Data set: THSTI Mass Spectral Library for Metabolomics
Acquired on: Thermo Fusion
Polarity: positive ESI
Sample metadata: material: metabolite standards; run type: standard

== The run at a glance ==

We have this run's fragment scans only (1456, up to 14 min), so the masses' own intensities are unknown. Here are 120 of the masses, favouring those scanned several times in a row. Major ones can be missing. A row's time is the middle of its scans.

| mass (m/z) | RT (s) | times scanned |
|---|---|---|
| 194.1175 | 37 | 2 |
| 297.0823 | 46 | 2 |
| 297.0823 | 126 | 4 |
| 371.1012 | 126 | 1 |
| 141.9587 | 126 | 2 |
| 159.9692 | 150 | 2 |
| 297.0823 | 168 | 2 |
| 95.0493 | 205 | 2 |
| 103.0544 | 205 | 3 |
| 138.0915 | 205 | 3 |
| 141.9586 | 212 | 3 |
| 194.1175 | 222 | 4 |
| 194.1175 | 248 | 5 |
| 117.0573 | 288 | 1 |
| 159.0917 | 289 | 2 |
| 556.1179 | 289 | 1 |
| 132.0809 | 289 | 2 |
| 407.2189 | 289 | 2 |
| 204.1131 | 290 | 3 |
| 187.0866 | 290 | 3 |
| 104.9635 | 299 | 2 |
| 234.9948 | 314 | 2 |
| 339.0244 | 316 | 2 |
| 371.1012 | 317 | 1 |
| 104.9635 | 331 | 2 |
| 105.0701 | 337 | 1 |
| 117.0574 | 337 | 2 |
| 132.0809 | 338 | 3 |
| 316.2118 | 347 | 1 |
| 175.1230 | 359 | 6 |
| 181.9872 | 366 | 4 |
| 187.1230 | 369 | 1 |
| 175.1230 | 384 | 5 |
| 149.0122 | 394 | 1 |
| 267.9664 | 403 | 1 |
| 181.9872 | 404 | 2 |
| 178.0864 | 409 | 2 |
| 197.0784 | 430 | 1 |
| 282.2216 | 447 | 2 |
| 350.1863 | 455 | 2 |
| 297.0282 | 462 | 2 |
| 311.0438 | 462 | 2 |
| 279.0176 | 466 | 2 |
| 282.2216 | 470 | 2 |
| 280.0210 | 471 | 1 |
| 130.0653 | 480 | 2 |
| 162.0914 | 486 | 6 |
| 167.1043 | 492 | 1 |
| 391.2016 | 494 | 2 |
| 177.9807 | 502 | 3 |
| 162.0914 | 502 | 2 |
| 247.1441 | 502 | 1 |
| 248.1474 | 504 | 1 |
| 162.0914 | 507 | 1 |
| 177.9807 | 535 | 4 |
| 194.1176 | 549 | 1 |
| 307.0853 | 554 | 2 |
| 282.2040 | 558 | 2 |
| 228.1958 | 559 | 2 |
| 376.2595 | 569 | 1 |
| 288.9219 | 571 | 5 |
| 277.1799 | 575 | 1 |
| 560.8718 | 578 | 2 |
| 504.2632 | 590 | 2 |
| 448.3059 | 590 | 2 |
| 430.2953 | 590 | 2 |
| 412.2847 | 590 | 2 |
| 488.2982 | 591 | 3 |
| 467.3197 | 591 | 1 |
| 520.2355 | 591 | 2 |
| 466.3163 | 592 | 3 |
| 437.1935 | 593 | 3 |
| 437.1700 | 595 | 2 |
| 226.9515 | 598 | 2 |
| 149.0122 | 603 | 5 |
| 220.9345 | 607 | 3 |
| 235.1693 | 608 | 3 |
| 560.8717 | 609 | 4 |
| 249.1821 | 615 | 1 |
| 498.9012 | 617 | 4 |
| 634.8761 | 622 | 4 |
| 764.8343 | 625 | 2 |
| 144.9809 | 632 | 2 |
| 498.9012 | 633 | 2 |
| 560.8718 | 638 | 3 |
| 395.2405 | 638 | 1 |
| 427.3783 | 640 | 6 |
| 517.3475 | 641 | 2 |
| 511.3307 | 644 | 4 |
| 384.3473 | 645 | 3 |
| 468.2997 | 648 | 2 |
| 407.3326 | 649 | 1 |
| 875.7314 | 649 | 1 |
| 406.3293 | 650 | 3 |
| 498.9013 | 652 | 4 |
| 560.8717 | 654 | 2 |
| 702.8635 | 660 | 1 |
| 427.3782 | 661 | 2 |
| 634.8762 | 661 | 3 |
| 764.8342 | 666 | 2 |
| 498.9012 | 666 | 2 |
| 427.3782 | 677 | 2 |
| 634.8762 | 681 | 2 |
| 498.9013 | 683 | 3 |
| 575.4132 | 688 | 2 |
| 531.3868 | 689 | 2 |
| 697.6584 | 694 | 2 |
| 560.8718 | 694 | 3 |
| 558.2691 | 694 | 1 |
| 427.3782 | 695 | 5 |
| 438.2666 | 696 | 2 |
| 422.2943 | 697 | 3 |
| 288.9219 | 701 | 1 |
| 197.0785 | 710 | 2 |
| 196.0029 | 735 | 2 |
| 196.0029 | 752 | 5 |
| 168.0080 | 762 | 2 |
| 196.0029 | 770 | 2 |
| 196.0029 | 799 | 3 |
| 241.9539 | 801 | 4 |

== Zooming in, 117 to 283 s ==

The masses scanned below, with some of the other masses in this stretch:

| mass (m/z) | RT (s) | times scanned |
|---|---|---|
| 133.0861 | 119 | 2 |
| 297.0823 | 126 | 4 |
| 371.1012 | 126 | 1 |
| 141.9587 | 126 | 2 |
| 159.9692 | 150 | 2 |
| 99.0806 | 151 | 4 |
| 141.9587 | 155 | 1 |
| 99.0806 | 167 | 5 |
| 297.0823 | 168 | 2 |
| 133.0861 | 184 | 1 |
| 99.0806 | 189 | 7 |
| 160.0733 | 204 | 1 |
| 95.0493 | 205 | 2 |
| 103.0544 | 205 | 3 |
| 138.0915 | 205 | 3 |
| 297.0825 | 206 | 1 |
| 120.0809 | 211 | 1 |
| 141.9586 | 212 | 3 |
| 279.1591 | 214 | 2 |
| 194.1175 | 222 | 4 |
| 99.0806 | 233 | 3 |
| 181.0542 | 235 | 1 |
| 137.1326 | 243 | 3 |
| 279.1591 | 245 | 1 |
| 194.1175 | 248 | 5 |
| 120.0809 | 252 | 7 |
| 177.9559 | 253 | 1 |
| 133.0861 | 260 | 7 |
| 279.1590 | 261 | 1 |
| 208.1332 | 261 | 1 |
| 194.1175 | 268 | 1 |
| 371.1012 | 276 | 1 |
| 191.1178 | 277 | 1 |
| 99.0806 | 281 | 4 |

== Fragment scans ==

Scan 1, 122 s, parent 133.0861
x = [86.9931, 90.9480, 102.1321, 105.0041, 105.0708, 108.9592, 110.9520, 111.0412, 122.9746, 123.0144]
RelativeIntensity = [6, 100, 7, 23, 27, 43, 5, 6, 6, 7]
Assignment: Likely formula C6H12O3 ([M+H]+, ion C6H13O3+). Much of the strong signal is not assigned to this ion.

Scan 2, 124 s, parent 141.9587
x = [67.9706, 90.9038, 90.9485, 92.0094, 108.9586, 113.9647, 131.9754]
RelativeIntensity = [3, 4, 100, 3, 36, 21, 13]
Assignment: Reads as inorganic or metal-containing ion.

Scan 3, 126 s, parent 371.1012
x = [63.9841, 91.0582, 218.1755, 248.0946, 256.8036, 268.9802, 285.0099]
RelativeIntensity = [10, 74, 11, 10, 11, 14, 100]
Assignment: Reads as siloxane background ion.

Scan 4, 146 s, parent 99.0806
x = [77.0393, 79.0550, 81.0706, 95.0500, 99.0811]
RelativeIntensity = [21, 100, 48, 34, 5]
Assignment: Likely formula C6H10O ([M+H]+, ion C6H11O+).

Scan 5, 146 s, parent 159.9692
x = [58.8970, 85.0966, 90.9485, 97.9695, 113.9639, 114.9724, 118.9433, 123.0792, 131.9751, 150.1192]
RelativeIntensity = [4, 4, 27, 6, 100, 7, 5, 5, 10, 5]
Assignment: Reads as inorganic or metal-containing ion.

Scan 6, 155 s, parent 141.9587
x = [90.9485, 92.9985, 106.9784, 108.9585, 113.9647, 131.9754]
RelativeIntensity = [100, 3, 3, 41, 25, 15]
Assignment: Reads as inorganic or metal-containing ion.

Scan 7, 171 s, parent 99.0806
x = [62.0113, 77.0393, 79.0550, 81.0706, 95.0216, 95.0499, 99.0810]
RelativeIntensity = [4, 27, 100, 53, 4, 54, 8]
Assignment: Likely formula C6H10O ([M+H]+, ion C6H11O+).

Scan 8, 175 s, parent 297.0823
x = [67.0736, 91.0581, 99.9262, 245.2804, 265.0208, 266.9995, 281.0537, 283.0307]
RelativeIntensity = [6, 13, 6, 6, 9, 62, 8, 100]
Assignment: Probably not a sample metabolite as such: iron adduct ion, FeC10H25O4S+.

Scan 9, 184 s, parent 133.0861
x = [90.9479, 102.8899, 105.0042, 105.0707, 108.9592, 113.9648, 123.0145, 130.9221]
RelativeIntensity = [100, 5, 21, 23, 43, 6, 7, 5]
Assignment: Likely formula C6H12O3 ([M+H]+, ion C6H13O3+). Much of the strong signal is not assigned to this ion.

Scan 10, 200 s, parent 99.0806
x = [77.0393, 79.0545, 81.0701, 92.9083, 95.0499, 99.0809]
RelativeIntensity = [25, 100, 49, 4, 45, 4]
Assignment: Likely formula C6H10O ([M+H]+, ion C6H11O+).

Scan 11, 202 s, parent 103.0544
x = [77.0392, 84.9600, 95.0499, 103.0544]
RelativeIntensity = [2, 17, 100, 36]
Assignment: Ion formula probably C8H7+. Another ion of the same compound would help confirm this. Much of the strong signal is not assigned to this ion.

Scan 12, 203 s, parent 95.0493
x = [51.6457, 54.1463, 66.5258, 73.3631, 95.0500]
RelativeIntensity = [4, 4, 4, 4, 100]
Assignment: Ion formula probably C6H7O+. May be an in-source fragment.

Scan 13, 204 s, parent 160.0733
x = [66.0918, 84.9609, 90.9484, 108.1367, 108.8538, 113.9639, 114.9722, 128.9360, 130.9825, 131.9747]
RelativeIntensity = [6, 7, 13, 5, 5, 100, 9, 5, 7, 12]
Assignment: Ion formula C8H11NNaO+; adduct and structure open. Another ion of the same compound would help confirm this. Much of the strong signal is not assigned to this ion.

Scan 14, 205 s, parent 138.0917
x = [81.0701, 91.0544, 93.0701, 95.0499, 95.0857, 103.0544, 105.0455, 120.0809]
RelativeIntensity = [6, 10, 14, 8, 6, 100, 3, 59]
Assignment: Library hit: Phenylethanolamine; C8H11NO; [M+H]+; NCC(O)c1ccccc1. Compound class: Organic nitrogen compounds > Organonitrogen compounds.
Peak formulas, by exact mass: 91.0544 C7H7+ benzyl/tropylium; 93.0701 C7H9+; 95.0499 C6H7O+; 103.0544 C8H7+; 120.0809 C8H10N+

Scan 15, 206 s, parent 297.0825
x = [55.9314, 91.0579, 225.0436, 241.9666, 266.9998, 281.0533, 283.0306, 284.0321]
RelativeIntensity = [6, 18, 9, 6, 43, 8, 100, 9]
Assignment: Probably not a sample metabolite as such: iron adduct ion, FeC10H25O4S+.

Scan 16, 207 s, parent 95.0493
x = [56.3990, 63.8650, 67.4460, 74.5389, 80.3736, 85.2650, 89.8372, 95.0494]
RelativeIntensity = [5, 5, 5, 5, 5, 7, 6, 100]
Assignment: Ion formula probably C6H7O+. May be an in-source fragment.

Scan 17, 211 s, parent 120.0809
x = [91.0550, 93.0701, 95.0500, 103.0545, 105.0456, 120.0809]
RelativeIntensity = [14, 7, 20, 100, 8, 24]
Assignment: Ion formula C8H10N+; adduct and structure open.
Peak formulas, by exact mass: 91.0550 C7H7+; 93.0701 C7H9+; 103.0545 C8H7+; 120.0809 C8H10N+ (precursor)

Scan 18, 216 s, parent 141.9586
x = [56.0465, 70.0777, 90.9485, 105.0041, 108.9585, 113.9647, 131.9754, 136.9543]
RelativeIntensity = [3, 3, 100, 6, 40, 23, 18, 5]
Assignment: Reads as inorganic or metal-containing ion.

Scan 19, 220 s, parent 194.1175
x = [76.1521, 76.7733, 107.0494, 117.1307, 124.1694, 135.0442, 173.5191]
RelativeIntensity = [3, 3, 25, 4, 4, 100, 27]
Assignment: Ion formula C11H16NO2+; adduct and structure open.
Peak formulas, by exact mass: 107.0494 C7H7O+; 135.0442 C8H7O2+

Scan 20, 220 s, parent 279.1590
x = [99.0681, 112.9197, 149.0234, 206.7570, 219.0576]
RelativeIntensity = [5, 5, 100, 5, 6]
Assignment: Likely formula C16H22O4 ([M+H]+, ion C16H23O4+). Class: Benzene and substituted derivatives.
Peak formulas, by exact mass: 149.0234 C8H5O3+
Possible structures for C16H22O4 [M+H]+ (probability): 27% Dibutyl phthalate, CCCCOC(=O)c1ccccc1C(=O)OCCCC; 5% Octyl hydrogen phthalate, CCCCCCCCOC(=O)c1ccccc1C(=O)O; 5% Diisobutyl phthalate, CC(C)COC(=O)c1ccccc1C(=O)OCC(C)C; 63% not listed

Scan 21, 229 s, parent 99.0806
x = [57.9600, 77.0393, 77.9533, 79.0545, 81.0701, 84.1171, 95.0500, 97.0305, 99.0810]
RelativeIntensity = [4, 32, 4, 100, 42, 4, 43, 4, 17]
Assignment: Likely formula C6H10O ([M+H]+, ion C6H11O+).

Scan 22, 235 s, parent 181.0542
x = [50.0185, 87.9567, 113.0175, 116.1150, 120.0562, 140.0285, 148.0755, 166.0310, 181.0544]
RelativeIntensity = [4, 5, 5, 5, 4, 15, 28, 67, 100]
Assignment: Likely formula C7H8N4S ([M+H]+, ion C7H9N4S+).
Peak formulas, by exact mass: 113.0175 C4H5N2S+; 120.0562 C6H6N3+; 140.0285 C5H6N3S+; 148.0755 C7H8N4+•; 166.0310 C6H6N4S+•; 181.0544 C7H9N4S+ (precursor)
Possible structures for C7H8N4S [M+H]+ (probability): 24% 9-methyl-6-methylsulfanylpurine, CSc1ncnc2c1ncn2C; 9% 7-methyl-6-methylsulfanylpurine, CSc1ncnc2ncn(C)c12; 6% 8-methyl-6-methylsulfanyl-7H-purine, CSc1ncnc2nc(C)[nH]c12; 5% 6-methyl-8-methylsulfanyl-7H-purine, CSc1nc2ncnc(C)c2[nH]1; 56% not listed

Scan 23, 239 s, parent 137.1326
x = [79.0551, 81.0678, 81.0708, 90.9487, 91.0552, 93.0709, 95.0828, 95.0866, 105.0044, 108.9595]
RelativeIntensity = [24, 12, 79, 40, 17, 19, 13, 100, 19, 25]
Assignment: Ion formula C10H17+; adduct and structure open.
Peak formulas, by exact mass: 79.0551 C6H7+; 81.0708 C6H9+; 93.0709 C7H9+; 95.0866 C7H11+

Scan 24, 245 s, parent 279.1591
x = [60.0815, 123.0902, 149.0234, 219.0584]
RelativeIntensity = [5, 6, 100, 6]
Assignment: Likely formula C16H22O4 ([M+H]+, ion C16H23O4+). Class: Benzene and substituted derivatives.
Peak formulas, by exact mass: 149.0234 C8H5O3+
Possible structures for C16H22O4 [M+H]+ (probability): 27% Dibutyl phthalate, CCCCOC(=O)c1ccccc1C(=O)OCCCC; 6% Octyl hydrogen phthalate, CCCCCCCCOC(=O)c1ccccc1C(=O)O; 5% Diisobutyl phthalate, CC(C)COC(=O)c1ccccc1C(=O)OCC(C)C; 62% not listed

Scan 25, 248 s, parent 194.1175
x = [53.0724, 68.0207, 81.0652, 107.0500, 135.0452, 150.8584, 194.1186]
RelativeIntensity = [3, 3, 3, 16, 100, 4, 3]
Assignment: Ion formula C11H16NO2+; adduct and structure open. A better scan would help confirm this.
Peak formulas, by exact mass: 107.0500 C7H7O+; 135.0452 C8H7O2+; 194.1186 C11H16NO2+ (precursor)

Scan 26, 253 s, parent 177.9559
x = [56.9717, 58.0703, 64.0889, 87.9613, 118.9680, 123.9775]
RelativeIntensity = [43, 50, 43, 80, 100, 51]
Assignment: Reads as inorganic or metal-containing ion.

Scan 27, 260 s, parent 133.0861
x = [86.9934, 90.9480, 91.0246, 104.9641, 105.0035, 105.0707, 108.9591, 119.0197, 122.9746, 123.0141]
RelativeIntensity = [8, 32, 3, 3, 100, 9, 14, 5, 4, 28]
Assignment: Ion formula probably C6H13O3+. Much of the strong signal is not assigned to this ion.

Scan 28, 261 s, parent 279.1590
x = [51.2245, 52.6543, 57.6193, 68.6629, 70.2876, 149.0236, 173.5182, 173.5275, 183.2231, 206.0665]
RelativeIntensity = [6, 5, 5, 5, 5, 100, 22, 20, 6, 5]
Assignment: Likely formula C16H22O4 ([M+H]+, ion C16H23O4+). Class: Benzene and substituted derivatives.
Peak formulas, by exact mass: 149.0236 C8H5O3+
Possible structures for C16H22O4 [M+H]+ (probability): 27% Dibutyl phthalate, CCCCOC(=O)c1ccccc1C(=O)OCCCC; 6% Diisobutyl phthalate, CC(C)COC(=O)c1ccccc1C(=O)OCC(C)C; 5% Octyl hydrogen phthalate, CCCCCCCCOC(=O)c1ccccc1C(=O)O; 62% not listed

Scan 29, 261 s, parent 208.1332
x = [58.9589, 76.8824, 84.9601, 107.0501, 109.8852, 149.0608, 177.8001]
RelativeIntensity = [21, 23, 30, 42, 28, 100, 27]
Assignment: Ion formula probably C12H18NO2+.
Peak formulas, by exact mass: 107.0501 C7H7O+; 149.0608 C9H9O2+

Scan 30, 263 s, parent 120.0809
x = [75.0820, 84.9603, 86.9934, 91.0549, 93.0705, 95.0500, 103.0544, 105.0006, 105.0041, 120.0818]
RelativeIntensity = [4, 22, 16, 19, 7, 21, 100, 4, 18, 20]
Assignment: Ion formula C8H10N+; adduct and structure open. Another ion of the same compound would help confirm this.
Peak formulas, by exact mass: 91.0549 C7H7+; 93.0705 C7H9+; 103.0544 C8H7+; 120.0818 C8H10N+ (precursor)

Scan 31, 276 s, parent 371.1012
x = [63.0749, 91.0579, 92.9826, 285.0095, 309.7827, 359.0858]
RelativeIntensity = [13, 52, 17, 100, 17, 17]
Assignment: Reads as siloxane background ion. A better scan would help confirm this.

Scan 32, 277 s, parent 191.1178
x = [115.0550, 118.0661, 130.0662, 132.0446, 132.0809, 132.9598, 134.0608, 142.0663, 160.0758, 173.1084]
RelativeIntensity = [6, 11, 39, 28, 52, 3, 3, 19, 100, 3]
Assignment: Likely formula C11H14N2O ([M+H]+, ion C11H15N2O+). Class: Indoles and derivatives.
Peak formulas, by exact mass: 115.0550 C9H7+; 118.0661 C8H8N+; 130.0662 C9H8N+; 132.0446 C8H6NO+; 132.0809 C9H10N+; 142.0663 C10H8N+; 160.0758 C10H10NO+
Possible structures for C11H14N2O [M+H]+ (probability): 18% 2-HO-NMT, CNCCC1C(=O)Nc2ccccc21; 7% alline, CN1CCC2(O)c3ccccc3NC12; 75% not listed

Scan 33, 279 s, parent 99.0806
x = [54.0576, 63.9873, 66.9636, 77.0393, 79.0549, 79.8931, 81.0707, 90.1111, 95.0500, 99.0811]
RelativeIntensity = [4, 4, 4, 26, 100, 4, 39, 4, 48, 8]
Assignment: Likely formula C6H10O ([M+H]+, ion C6H11O+).

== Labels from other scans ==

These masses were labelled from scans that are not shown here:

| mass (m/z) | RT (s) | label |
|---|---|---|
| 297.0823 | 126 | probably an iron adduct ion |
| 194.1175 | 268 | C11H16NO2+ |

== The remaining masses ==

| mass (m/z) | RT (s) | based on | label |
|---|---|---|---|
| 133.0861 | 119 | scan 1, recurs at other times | probably C6H12O3 [M+H]+ (the spectrum may be mixed) (perhaps background, or a peak's tail) |
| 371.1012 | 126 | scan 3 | probably a siloxane background ion |
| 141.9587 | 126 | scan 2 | probably an inorganic or metal-containing ion |
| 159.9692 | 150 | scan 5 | probably an inorganic or metal-containing ion |
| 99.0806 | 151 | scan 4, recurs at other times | probably C6H10O [M+H]+ (perhaps background, or a peak's tail) |
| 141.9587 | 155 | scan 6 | probably an inorganic or metal-containing ion |
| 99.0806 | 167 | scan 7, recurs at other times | probably C6H10O [M+H]+ (perhaps background, or a peak's tail) |
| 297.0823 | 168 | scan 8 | probably an iron adduct ion |
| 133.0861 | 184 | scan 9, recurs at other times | probably C6H12O3 [M+H]+ (the spectrum may be mixed) (perhaps background, or a peak's tail) |
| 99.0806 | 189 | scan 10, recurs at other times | probably C6H10O [M+H]+ (perhaps background, or a peak's tail) |
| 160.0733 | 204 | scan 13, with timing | probably [M+Na]+ of the molecule that gives 138.0915 (putatively Phenylethanolamine) |
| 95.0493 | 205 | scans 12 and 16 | tentatively C6H7O+ |
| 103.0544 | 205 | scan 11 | tentatively C8H7+ (the spectrum may be mixed) |
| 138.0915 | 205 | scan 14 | putatively Phenylethanolamine, C8H11NO [M+H]+ |
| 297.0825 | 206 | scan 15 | probably an iron adduct ion |
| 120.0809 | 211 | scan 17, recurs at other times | C8H10N+ (perhaps background, or a peak's tail) |
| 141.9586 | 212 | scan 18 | probably an inorganic or metal-containing ion |
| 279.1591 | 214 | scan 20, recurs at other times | probably C16H22O4 [M+H]+ (perhaps background, or a peak's tail) |
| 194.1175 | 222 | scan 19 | C11H16NO2+ |
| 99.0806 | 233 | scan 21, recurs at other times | probably C6H10O [M+H]+ (perhaps background, or a peak's tail) |
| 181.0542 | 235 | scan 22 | probably C7H8N4S [M+H]+ |
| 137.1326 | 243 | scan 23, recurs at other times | C10H17+ (perhaps background, or a peak's tail) |
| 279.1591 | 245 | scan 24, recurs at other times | probably C16H22O4 [M+H]+ (perhaps background, or a peak's tail) |
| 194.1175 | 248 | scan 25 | probably C11H16NO2+ |
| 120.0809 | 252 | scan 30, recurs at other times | probably C8H10N+ (perhaps background, or a peak's tail) |
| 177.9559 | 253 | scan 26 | probably an inorganic or metal-containing ion |
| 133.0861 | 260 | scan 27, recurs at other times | tentatively C6H13O3+ (the spectrum may be mixed) (perhaps background, or a peak's tail) |
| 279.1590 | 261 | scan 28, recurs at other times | probably C16H22O4 [M+H]+ (perhaps background, or a peak's tail) |
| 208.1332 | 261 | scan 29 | tentatively C12H18NO2+ |
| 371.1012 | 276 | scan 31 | probably a siloxane background ion |
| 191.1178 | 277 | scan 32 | probably C11H14N2O [M+H]+ |
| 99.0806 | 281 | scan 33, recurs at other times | probably C6H10O [M+H]+ (perhaps background, or a peak's tail) |

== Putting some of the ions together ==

- At 205 s, 2 masses probably come from one molecule, putatively Phenylethanolamine (C8H11NO): 138.0915 [M+H]+ and 160.0733 [M+Na]+.